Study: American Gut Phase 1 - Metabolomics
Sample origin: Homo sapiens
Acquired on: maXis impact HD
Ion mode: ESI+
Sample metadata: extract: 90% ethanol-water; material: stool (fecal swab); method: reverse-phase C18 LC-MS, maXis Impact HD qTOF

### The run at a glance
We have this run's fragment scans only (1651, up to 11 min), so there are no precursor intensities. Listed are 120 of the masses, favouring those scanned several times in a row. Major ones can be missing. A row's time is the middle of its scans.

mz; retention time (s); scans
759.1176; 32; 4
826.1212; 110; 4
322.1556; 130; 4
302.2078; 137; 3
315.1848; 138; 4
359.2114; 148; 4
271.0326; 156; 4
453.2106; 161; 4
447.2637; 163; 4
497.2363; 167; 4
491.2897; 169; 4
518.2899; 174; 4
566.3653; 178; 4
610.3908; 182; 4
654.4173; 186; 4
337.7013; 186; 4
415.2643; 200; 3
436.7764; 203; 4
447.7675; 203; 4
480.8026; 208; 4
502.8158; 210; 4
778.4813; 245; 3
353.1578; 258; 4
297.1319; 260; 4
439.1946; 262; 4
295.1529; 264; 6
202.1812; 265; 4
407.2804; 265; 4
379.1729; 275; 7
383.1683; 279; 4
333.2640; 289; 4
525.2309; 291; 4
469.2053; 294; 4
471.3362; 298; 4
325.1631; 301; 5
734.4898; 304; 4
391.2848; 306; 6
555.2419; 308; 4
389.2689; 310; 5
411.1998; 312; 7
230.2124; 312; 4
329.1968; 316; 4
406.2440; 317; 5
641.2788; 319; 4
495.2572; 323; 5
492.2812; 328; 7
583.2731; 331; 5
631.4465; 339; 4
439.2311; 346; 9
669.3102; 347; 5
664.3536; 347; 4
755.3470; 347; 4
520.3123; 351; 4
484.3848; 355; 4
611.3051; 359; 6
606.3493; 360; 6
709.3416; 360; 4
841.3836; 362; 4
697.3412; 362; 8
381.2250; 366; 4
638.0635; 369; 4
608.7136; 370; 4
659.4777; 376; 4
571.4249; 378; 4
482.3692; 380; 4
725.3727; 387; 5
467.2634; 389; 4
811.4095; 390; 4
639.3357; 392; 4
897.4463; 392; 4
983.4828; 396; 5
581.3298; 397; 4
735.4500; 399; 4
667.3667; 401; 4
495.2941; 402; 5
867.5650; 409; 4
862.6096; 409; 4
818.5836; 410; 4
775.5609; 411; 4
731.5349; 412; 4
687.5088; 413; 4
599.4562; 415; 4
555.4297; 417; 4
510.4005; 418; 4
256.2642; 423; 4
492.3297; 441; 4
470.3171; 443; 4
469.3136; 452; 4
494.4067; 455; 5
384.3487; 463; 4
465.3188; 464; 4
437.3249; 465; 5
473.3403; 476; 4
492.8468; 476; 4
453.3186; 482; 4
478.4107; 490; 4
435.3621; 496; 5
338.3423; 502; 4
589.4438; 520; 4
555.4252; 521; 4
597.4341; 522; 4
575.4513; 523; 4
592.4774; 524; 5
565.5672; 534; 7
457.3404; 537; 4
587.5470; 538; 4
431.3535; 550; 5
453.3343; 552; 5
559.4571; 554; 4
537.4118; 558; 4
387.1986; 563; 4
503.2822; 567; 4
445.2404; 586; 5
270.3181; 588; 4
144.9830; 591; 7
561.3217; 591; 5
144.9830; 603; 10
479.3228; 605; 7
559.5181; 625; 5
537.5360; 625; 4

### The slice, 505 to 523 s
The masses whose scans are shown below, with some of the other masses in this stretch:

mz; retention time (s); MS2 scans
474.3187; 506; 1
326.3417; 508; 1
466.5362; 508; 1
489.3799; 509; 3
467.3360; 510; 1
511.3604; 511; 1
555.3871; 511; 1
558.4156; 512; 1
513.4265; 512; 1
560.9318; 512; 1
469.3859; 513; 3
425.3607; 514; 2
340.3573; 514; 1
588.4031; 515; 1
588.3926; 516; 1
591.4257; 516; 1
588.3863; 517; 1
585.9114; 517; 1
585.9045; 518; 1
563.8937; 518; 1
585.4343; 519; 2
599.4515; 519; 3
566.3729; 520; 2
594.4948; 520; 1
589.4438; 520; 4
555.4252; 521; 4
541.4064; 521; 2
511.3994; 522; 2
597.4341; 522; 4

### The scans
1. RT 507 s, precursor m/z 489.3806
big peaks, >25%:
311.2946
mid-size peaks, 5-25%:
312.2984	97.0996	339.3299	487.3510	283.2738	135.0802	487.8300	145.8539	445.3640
Best ion formula, uncertain: C27H53O7+. A better scan would help confirm this. (p = 0.89)

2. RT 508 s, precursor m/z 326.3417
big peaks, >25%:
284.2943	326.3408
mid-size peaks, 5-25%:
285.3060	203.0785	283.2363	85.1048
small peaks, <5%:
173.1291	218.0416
Mass differences fit C3H6 to 284.2943. Ion formula C21H44NO+; adduct and structure open. A better scan would help confirm this. (p = 0.95).
Ranked candidates for C21H43NO [M+H]+:
- N-propan-2-yloctadecanamide, CCCCCCCCCCCCCCCCCC(=O)NC(C)C, p=7%
- 16-methyl-N-propan-2-ylheptadecanamide, CC(C)CCCCCCCCCCCCCCC(=O)NC(C)C, p=6%
- none of these, p=87%

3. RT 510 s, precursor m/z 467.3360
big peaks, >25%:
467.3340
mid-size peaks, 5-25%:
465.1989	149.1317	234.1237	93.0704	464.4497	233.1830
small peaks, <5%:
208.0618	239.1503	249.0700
Best ion formula, uncertain: C25H48NaO6+. Another ion of the same compound would help confirm this.

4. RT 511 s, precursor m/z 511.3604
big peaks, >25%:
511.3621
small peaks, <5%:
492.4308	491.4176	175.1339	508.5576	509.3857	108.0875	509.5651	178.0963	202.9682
Best ion formula, uncertain: C27H52NaO7+. Another ion of the same compound would help confirm this.

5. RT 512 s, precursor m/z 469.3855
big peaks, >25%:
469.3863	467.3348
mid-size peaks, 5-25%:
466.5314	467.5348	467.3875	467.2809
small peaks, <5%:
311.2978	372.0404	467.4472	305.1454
Best ion formula, uncertain: C26H54NaO5+. Another ion of the same compound would help confirm this.

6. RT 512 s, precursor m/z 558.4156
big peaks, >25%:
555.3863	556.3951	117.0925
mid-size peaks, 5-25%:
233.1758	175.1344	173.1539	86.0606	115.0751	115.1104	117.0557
Small ions: 173.1539 C10H21O2+, 86.0606 C4H8NO+. Formula: undetermined. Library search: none.

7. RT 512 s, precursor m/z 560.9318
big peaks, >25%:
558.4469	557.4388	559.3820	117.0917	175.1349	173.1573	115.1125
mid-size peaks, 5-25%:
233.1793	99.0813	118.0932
Small ions: 117.0917 C6H13O2+, 115.1125 C7H15O+. Formula: undetermined. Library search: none.

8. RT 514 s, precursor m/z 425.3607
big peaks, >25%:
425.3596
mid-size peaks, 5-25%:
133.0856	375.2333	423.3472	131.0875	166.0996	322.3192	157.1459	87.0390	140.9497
Best ion formula, uncertain: C26H49O4+. A better scan would help confirm this.

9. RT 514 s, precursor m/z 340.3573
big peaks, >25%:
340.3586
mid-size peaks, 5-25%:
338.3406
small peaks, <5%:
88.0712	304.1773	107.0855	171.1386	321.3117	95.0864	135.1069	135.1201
Best ion formula, uncertain: C22H46NO+.

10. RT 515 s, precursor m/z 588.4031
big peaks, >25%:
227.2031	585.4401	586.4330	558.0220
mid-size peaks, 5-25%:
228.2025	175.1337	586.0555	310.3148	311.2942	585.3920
Formula: undetermined. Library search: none.

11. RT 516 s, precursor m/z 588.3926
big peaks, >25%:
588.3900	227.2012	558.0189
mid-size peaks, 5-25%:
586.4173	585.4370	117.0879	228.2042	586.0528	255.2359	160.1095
Best ion formula, uncertain: C34H54NO7+. A better scan would help confirm this.

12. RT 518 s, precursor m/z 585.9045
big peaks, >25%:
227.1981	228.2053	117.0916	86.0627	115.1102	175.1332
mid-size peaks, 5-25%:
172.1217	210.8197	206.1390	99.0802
Small ions: 117.0916 C6H13O2+. Formula: undetermined. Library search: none.

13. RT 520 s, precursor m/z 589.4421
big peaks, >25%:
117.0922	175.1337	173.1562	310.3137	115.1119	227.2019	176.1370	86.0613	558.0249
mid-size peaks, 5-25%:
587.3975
Best ion formula, uncertain: C36H61O6+. A better scan would help confirm this.

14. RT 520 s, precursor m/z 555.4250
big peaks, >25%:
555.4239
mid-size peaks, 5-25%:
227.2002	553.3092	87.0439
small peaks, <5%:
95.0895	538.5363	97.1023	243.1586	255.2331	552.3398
Best ion formula, uncertain: C30H60NaO7+. A better scan would help confirm this.

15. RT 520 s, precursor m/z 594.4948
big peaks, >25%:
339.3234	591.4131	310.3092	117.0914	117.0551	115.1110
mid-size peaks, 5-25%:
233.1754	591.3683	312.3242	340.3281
Best ion formula, uncertain: C32H68NO8+. A better scan would help confirm this.

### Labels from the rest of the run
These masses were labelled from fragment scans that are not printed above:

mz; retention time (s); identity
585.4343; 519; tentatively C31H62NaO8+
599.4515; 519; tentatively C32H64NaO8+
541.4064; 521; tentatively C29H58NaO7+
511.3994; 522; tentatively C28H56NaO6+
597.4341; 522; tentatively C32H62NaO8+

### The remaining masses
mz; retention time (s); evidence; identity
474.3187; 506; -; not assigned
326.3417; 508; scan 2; probably C21H44NO+
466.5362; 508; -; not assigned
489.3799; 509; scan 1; tentatively C27H53O7+
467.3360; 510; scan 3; tentatively C25H48NaO6+
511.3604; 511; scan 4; tentatively C27H52NaO7+
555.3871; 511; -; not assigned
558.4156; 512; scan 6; not assigned
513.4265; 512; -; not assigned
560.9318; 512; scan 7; not assigned
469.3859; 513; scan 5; tentatively C26H54NaO5+
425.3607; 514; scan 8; tentatively C26H49O4+
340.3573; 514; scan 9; tentatively C22H46NO+
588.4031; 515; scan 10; not assigned
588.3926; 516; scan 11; tentatively C34H54NO7+
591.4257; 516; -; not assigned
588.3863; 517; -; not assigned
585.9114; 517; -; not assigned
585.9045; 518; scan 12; not assigned
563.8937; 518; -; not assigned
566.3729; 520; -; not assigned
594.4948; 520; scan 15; tentatively C32H68NO8+
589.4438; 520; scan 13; tentatively C36H61O6+
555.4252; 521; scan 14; tentatively C30H60NaO7+